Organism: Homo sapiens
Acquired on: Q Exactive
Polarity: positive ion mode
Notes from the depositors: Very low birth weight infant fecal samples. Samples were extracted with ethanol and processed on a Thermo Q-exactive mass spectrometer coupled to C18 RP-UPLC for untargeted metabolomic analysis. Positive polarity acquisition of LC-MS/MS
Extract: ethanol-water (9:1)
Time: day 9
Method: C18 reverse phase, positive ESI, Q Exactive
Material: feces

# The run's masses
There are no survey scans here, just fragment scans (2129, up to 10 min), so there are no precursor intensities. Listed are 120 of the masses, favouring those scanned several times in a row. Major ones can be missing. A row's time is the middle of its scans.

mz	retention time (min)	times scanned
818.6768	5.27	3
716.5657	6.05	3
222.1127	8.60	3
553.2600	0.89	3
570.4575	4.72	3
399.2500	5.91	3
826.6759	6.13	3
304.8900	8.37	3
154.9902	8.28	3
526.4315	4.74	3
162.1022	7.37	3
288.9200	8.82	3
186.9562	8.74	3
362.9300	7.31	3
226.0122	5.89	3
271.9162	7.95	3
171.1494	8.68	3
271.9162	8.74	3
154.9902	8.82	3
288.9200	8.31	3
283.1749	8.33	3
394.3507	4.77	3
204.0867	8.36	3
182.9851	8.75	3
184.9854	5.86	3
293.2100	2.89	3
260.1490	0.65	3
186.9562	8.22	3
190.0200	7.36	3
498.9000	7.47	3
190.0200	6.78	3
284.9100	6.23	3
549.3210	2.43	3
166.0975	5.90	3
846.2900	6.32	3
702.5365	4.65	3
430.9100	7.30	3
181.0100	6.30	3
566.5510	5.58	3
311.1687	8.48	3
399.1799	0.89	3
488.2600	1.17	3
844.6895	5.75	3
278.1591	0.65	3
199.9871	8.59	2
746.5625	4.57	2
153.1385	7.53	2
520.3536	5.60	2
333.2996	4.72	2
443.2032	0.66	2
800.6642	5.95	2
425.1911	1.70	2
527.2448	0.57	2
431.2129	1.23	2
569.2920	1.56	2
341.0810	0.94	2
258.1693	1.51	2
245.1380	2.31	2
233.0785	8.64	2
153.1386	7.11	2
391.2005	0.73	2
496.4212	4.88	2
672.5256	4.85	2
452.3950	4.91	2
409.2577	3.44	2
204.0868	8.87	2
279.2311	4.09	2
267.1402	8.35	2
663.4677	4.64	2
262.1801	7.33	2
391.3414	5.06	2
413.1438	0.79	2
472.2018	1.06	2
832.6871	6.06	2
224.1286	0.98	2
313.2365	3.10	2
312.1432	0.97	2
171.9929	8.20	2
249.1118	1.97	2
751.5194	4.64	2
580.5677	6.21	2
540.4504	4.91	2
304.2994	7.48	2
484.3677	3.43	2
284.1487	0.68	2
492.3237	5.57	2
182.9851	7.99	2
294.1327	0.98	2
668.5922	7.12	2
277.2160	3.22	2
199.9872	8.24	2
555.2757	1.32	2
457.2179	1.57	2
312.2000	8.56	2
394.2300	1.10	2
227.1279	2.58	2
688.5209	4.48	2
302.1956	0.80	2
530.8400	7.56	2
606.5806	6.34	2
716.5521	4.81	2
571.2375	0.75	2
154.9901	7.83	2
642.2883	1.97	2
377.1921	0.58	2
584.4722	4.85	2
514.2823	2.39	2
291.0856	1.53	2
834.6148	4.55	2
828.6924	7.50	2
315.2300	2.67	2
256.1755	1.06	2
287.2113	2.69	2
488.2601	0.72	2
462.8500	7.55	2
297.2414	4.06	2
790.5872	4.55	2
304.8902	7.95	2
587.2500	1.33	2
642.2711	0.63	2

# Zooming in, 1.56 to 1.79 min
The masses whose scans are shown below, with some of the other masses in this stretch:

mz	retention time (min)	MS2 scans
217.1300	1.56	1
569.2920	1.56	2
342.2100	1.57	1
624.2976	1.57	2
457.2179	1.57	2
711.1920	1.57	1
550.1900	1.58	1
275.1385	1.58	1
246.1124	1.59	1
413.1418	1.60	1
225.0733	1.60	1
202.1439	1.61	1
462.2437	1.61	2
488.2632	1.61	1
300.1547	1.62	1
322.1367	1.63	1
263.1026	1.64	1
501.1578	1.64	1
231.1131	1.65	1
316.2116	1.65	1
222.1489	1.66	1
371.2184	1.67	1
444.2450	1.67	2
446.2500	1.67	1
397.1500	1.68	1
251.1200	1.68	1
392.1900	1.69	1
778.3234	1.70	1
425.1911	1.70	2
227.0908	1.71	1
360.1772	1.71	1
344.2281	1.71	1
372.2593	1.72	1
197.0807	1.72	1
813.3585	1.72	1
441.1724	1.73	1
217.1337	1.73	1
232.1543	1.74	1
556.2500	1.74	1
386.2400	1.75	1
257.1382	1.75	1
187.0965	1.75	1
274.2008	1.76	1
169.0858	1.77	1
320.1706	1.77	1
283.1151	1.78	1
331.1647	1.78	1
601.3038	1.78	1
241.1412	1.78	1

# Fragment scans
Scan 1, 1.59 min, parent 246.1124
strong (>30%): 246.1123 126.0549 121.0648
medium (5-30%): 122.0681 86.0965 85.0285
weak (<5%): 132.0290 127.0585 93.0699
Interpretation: Best ion formula, uncertain: C14H16NO3+.
Assigned peaks:
- 85.0285 C4H5O2+
- 93.0699 C7H9+
- 121.0648 C8H9O+
- 126.0549 C6H8NO2+
- 246.1123 C14H16NO3+ precursor

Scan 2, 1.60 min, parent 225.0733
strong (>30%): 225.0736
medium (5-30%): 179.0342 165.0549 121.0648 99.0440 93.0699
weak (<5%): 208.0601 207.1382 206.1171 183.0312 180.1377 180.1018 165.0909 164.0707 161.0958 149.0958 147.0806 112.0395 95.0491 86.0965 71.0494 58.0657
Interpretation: Small ions: 93.0699 C7H9+, 71.0494 C4H7O+, 58.0657 C3H8N+. Formula: undetermined. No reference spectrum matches.

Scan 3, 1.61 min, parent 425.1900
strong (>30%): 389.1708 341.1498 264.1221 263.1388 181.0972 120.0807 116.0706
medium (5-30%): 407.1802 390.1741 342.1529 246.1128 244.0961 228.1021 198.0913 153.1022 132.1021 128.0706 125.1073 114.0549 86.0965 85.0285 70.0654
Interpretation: Ion C20H29N2O8+, likely [M+H]+ of C20H28N2O8; structure open. Likely class: Carboxylic acids and derivatives.
Ranked candidates for C20H28N2O8 [M+H]+:
- O=C(CNC(Cc1ccccc1)C(=O)N1CCCC1C(=O)O)C(O)C(O)C(O)CO (in silico) 0.13
- O=C(O)C1CCCN1C(=O)C(Cc1ccccc1)NCC1(O)OC(CO)C(O)C1O (in silico) 0.04
- none of these 0.83
Assigned peaks:
- 70.0654 C4H8N+
- 85.0285 C4H5O2+
- 86.0965 C5H12N+
- 114.0549 C5H8NO2+
- 116.0706 C5H10NO2+
- 120.0807 C8H10N+
- 125.1073 C7H13N2+
- 128.0706 C6H10NO2+
- 132.1021 C6H14NO2+
- 153.1022 C8H13N2O+
- 181.0972 C9H13N2O2+
- 198.0913 C13H12NO+
- 228.1021 C14H14NO2+
- 244.0961 C14H14NO3+
- 246.1128 C14H16NO3+
- 263.1388 C14H19N2O3+
- 264.1221 C14H18NO4+
- 341.1498 C19H21N2O4+
- 389.1708 C20H25N2O6+
- 407.1802 C20H27N2O7+

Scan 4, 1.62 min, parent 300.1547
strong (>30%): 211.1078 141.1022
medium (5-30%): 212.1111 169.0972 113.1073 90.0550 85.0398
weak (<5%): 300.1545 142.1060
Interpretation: Ion C13H22N3O5+, likely [M+H]+ of C13H21N3O5; structure open.
Assigned peaks:
- 85.0398 C3H5N2O+
- 90.0550 C3H8NO2+
- 113.1073 C6H13N2+
- 141.1022 C7H13N2O+
- 169.0972 C8H13N2O2+
- 211.1078 C10H15N2O3+
- 300.1545 C13H22N3O5+ precursor

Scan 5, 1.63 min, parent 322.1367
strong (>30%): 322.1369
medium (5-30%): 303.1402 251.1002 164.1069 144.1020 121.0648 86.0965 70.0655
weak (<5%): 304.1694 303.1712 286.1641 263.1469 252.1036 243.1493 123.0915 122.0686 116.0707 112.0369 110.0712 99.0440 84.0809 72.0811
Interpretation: Appears at about the same time as scan 4, and the two masses fit one molecule, C13H21N3O5, as [M+H]+ there and [M+Na]+ here. So this ion is probably C13H21N3NaO5+.
Assigned peaks:
- 70.0655 C4H8N+
- 72.0811 C4H10N+
- 84.0809 C5H10N+
- 86.0965 C5H12N+
- 110.0712 C5H8N3+
- 112.0369 C3H7NNaO2+
- 116.0707 C5H10NO2+
- 121.0648 C8H9O+
- 123.0915 C7H11N2+
- 144.1020 C7H14NO2+
- 164.1069 C10H14NO+
- 251.1002 C10H16N2NaO4+
- 322.1369 C13H21N3NaO5+ precursor

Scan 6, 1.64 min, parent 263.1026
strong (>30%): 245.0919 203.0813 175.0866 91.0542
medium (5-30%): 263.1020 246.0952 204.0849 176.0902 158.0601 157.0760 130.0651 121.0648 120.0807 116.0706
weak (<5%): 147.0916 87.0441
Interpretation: Tentatively O=C(O)CC1NC(=O)C(Cc2ccccc2)NC1=O or a related isomer (C13H14N2O4, [M+H]+). Likely class: Carboxylic acids and derivatives.
Assigned peaks:
- 91.0542 C7H7+
- 116.0706 C5H10NO2+
- 120.0807 C8H10N+
- 121.0648 C8H9O+
- 130.0651 C9H8N+
- 147.0916 C9H11N2+
- 157.0760 C10H9N2+
- 158.0601 C10H8NO+
- 175.0866 C10H11N2O+
- 203.0813 C11H11N2O2+
- 245.0919 C13H13N2O3+
- 263.1020 C13H15N2O4+ precursor

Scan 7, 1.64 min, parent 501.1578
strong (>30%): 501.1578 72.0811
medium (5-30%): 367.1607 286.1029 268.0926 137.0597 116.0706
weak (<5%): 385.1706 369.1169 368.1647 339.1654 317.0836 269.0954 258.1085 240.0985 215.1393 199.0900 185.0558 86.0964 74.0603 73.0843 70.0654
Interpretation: Small ions: 116.0706 C5H10NO2+, 86.0964 C5H12N+, 74.0603 C3H8NO+, 72.0811 C4H10N+, 70.0654 C4H8N+. Formula: undetermined. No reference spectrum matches.

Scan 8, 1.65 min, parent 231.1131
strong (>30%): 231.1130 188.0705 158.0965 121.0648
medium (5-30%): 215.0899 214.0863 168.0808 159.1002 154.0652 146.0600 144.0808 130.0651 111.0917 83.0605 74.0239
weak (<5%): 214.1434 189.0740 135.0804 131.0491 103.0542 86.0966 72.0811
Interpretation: Level 3: C13H14N2O2 | [M+H]+ | Tetrahydroharman-3-carboxylic acid or isomer | CC1NC(C(=O)O)Cc2c1[nH]c1ccccc21.
Assigned peaks:
- 74.0239 C2H4NO2+
- 130.0651 C9H8N+
- 144.0808 C10H10N+
- 146.0600 C9H8NO+
- 154.0652 C11H8N+
- 158.0965 C11H12N+
- 168.0808 C12H10N+
- 188.0705 C11H10NO2+
- 214.0863 C13H12NO2+
- 231.1130 C13H15N2O2+ precursor

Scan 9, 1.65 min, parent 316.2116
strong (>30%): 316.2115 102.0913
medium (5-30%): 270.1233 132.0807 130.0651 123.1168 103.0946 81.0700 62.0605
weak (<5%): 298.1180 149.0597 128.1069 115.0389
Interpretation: Best ion formula, uncertain: C16H30NO5+.
Ranked candidates for C16H29NO5 [M+H]+:
- CC1(C)CC(OC(=O)CCCC(=O)O)CC(C)(C)N1CCO (in silico) 0.12
- none of these 0.88
Assigned peaks:
- 62.0605 C2H8NO+
- 81.0700 C6H9+
- 102.0913 C5H12NO+
- 123.1168 C9H15+
- 130.0651 C9H8N+
- 132.0807 C9H10N+
- 149.0597 C9H9O2+
- 316.2115 C16H30NO5+ precursor

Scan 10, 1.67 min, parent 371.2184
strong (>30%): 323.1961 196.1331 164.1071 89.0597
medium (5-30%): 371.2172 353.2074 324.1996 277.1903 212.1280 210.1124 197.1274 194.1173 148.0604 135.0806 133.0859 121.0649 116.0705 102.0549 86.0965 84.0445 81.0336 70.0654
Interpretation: Best ion formula, uncertain: C18H31N2O6+.
Assigned peaks:
- 70.0654 C4H8N+
- 81.0336 C5H5O+
- 84.0445 C4H6NO+
- 86.0965 C5H12N+
- 89.0597 C4H9O2+
- 102.0549 C4H8NO2+
- 116.0705 C5H10NO2+
- 121.0649 C8H9O+
- 133.0859 C6H13O3+
- 135.0806 C9H11O+
- 148.0604 C5H10NO4+
- 164.1071 C10H14NO+
- 194.1173 C11H16NO2+
- 196.1331 C11H18NO2+
- 197.1274 C10H17N2O2+
- 210.1124 C11H16NO3+
- 212.1280 C11H18NO3+
- 277.1903 C16H25N2O2+
- 323.1961 C17H27N2O4+
- 353.2074 C18H29N2O5+
- 371.2172 C18H31N2O6+ precursor

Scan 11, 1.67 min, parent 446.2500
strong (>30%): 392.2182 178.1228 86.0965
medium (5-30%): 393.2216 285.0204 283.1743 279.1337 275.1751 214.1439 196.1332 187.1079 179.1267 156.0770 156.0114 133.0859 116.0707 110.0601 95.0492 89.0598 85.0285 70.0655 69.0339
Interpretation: Precursor loses 3 H2O to 392.2182. Small ions: 116.0707 C5H10NO2+, 89.0598 C4H9O2+, 86.0965 C5H12N+, 85.0285 C4H5O2+, 70.0655 C4H8N+, 69.0339 C4H5O+. Often a marker: 89.0598 (polyethylene glycol unit), 86.0965 (leucine or isoleucine immonium); isomers are possible. Formula: undetermined. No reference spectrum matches.

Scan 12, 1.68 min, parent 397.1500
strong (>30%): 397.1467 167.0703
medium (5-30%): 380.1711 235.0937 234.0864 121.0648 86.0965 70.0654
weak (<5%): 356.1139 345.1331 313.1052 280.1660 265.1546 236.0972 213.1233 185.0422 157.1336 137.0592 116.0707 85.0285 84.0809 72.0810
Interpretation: Small ions: 116.0707 C5H10NO2+, 86.0965 C5H12N+, 84.0809 C5H10N+, 72.0810 C4H10N+, 70.0654 C4H8N+. Often a marker: 70.0654 (proline immonium); isomers are possible. Ranked ion formulas (unconfirmed): C20H21N4O5+, score 0.21. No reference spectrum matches.

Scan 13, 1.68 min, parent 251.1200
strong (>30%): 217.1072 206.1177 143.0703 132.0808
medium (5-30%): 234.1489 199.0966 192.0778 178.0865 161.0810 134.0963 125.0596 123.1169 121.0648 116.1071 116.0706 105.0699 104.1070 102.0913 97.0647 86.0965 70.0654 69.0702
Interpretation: Small ions: 134.0963 C9H12N+, 132.0808 C9H10N+, 123.1169 C9H15+, 105.0699 C8H9+, 86.0965 C5H12N+, 70.0654 C4H8N+, 69.0702 C5H9+. Formula: undetermined. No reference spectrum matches.

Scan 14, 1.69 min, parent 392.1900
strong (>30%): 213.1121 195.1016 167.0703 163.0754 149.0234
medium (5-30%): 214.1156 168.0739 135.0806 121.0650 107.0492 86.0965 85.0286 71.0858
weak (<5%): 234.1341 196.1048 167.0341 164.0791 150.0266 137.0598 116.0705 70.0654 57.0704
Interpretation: Tentatively Dihydrosyringin, COc1cc(CCCO)cc(OC)c1OC1OC(CO)C(O)C(O)C1O or a related isomer (C17H26O9, [M+NH4]+).
Assigned peaks:
- 71.0858 C5H11+
- 85.0286 C4H5O2+
- 107.0492 C7H7O+
- 121.0650 C8H9O+
- 135.0806 C9H11O+
- 149.0234 C8H5O3+
- 163.0754 C10H11O2+
- 167.0341 C8H7O4+
- 167.0703 C9H11O3+
- 195.1016 C11H15O3+
- 213.1121 C11H17O4+

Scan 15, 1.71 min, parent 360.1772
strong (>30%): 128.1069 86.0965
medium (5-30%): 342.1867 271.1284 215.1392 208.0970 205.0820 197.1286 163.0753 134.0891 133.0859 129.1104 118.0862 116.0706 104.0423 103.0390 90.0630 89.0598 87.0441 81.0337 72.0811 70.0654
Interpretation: Small ions: 118.0862 C5H12NO2+, 116.0706 C5H10NO2+, 103.0390 C4H7O3+, 89.0598 C4H9O2+, 87.0441 C4H7O2+, 86.0965 C5H12N+, 72.0811 C4H10N+, 70.0654 C4H8N+. Often a marker: 89.0598 (polyethylene glycol unit), 86.0965 (leucine or isoleucine immonium); isomers are possible. Ranked ion formulas (unconfirmed): C15H26N3O7+, score 0.08. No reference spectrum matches.

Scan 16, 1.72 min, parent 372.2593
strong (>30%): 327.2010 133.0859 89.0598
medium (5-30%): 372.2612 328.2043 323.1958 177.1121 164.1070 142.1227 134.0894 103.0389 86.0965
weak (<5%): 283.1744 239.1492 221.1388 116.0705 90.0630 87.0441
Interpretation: Ion C16H38NO8+, likely [M+NH4]+ of C16H34O8; structure open.
Assigned peaks:
- 87.0441 C4H7O2+
- 89.0598 C4H9O2+
- 103.0389 C4H7O3+
- 133.0859 C6H13O3+
- 164.1070 C10H14NO+
- 177.1121 C8H17O4+
- 239.1492 C10H23O6+
- 283.1744 C12H27O7+
- 327.2010 C14H31O8+
- 372.2612 C16H38NO8+ precursor

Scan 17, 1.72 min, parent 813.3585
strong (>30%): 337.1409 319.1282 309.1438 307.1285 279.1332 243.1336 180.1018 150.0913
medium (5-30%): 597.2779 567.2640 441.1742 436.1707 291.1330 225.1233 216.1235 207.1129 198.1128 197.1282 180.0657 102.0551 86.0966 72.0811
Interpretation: Small ions: 102.0551 C4H8NO2+, 86.0966 C5H12N+, 72.0811 C4H10N+. Often a marker: 86.0966 (leucine or isoleucine immonium); isomers are possible. Formula: undetermined. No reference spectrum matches.

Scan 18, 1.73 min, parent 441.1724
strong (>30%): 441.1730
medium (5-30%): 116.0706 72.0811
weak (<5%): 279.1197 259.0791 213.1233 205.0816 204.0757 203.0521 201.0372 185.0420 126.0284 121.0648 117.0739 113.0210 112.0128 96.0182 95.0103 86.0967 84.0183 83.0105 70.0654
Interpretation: Precursor loses C6H10O5 to 279.1197. Small ions: 116.0706 C5H10NO2+, 86.0967 C5H12N+, 72.0811 C4H10N+, 70.0654 C4H8N+. Often a marker: 70.0654 (proline immonium); isomers are possible. Formula: undetermined. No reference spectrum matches.

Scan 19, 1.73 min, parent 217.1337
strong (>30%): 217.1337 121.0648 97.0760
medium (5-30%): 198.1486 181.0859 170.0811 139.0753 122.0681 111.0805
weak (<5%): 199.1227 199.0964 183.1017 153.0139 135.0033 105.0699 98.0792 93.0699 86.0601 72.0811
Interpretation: Composition C13H17N2O+; not identified further.
Assigned peaks:
- 72.0811 C4H10N+
- 86.0601 C4H8NO+
- 93.0699 C7H9+
- 97.0760 C5H9N2+
- 111.0805 C7H11O+
- 121.0648 C8H9O+
- 199.1227 C13H15N2+
- 217.1337 C13H17N2O+ precursor

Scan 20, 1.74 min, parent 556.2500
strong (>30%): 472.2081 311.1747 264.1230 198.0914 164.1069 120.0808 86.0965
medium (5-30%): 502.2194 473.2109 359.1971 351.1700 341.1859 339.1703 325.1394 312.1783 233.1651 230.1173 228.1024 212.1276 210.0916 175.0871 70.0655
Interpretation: Precursor loses 3 H2O to 502.2194. Small ions: 120.0808 C8H10N+, 86.0965 C5H12N+, 70.0655 C4H8N+. Often a marker: 120.0808 (phenylalanine immonium), 86.0965 (leucine or isoleucine immonium); isomers are possible. Formula: undetermined. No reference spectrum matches.

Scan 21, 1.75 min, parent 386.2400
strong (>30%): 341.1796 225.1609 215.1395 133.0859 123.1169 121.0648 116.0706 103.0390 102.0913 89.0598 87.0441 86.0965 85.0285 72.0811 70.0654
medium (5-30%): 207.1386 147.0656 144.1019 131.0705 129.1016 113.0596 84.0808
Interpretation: Best ion formula, uncertain: C16H36NO9+. A better scan would help confirm this.
Assigned peaks:
- 85.0285 C4H5O2+
- 87.0441 C4H7O2+
- 89.0598 C4H9O2+
- 103.0390 C4H7O3+
- 113.0596 C6H9O2+
- 121.0648 C8H9O+
- 123.1169 C9H15+
- 131.0705 C6H11O3+
- 133.0859 C6H13O3+
- 147.0656 C6H11O4+
- 207.1386 C13H19O2+
- 341.1796 C14H29O9+

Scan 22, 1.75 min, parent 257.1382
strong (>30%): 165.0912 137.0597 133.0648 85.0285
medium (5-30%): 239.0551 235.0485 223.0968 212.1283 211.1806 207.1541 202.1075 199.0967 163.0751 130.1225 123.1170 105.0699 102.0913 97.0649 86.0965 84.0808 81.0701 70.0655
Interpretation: Small ions: 123.1170 C9H15+, 105.0699 C8H9+, 86.0965 C5H12N+, 85.0285 C4H5O2+, 84.0808 C5H10N+, 81.0701 C6H9+, 70.0655 C4H8N+. Often a marker: 86.0965 (leucine or isoleucine immonium); isomers are possible. Formula: undetermined. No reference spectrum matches.

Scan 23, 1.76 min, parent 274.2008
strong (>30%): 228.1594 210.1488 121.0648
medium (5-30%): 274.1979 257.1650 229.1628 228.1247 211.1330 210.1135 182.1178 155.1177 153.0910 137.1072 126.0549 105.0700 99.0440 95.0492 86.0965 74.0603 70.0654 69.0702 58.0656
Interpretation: Best ion formula, uncertain: C14H28NO4+.
Assigned peaks:
- 58.0656 C3H8N+
- 69.0702 C5H9+
- 70.0654 C4H8N+
- 74.0603 C3H8NO+
- 86.0965 C5H12N+
- 95.0492 C6H7O+
- 99.0440 C5H7O2+
- 105.0700 C8H9+
- 121.0648 C8H9O+
- 126.0549 C6H8NO2+
- 210.1488 C12H20NO2+
- 211.1330 C12H19O3+
- 228.1594 C12H22NO3+

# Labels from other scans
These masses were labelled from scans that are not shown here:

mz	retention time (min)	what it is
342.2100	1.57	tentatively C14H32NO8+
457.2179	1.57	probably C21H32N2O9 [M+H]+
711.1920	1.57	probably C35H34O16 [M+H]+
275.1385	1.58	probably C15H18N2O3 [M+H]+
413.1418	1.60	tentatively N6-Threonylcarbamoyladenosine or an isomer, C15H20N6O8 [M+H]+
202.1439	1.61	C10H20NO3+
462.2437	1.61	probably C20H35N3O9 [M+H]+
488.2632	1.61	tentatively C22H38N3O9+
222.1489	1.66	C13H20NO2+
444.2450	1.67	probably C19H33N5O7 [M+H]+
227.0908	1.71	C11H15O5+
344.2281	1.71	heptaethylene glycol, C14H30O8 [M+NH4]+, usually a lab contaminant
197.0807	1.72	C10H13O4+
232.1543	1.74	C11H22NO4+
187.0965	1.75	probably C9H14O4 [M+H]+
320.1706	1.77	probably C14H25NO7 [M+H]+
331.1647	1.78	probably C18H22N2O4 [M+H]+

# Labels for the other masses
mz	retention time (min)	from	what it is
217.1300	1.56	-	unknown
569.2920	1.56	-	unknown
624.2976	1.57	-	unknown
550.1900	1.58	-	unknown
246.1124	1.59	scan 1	tentatively C14H16NO3+
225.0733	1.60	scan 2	unknown
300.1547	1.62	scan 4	probably C13H21N3O5 [M+H]+
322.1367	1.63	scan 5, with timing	probably [M+Na]+ of the molecule that gives 300.1547 (C13H21N3O5)
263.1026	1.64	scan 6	tentatively O=C(O)CC1NC(=O)C(Cc2ccccc2)NC1=O or an isomer, C13H14N2O4 [M+H]+
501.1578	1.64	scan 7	unknown
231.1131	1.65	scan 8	tentatively Tetrahydroharman-3-carboxylic acid or an isomer, C13H14N2O2 [M+H]+
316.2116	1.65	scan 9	tentatively C16H30NO5+
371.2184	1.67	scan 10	tentatively C18H31N2O6+
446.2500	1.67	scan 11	unknown
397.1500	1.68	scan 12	unknown
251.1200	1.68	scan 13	unknown
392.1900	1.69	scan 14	tentatively Dihydrosyringin or an isomer, C17H26O9 [M+NH4]+
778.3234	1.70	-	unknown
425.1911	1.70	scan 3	probably C20H28N2O8 [M+H]+
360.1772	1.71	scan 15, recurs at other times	unknown (perhaps background, or a peak's tail)
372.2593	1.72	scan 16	probably C16H34O8 [M+NH4]+, in a PEG-type series, so probably a contaminant
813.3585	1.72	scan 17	unknown
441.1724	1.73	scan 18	unknown
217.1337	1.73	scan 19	C13H17N2O+
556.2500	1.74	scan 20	unknown
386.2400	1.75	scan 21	tentatively C16H36NO9+
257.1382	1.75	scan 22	unknown
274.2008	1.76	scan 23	tentatively C14H28NO4+
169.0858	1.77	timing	probably [M+H-H2O]+ of the molecule that gives 187.0965 (C9H14O4)
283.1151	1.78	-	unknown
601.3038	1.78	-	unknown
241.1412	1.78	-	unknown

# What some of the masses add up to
- At 1.62 min, 2 masses probably come from one molecule, C13H21N3O5: 300.1547 [M+H]+ and 322.1367 [M+Na]+.
- At 1.75 min, 2 masses probably come from one molecule, C9H14O4: 187.0965 [M+H]+ and 169.0858 [M+H-H2O]+.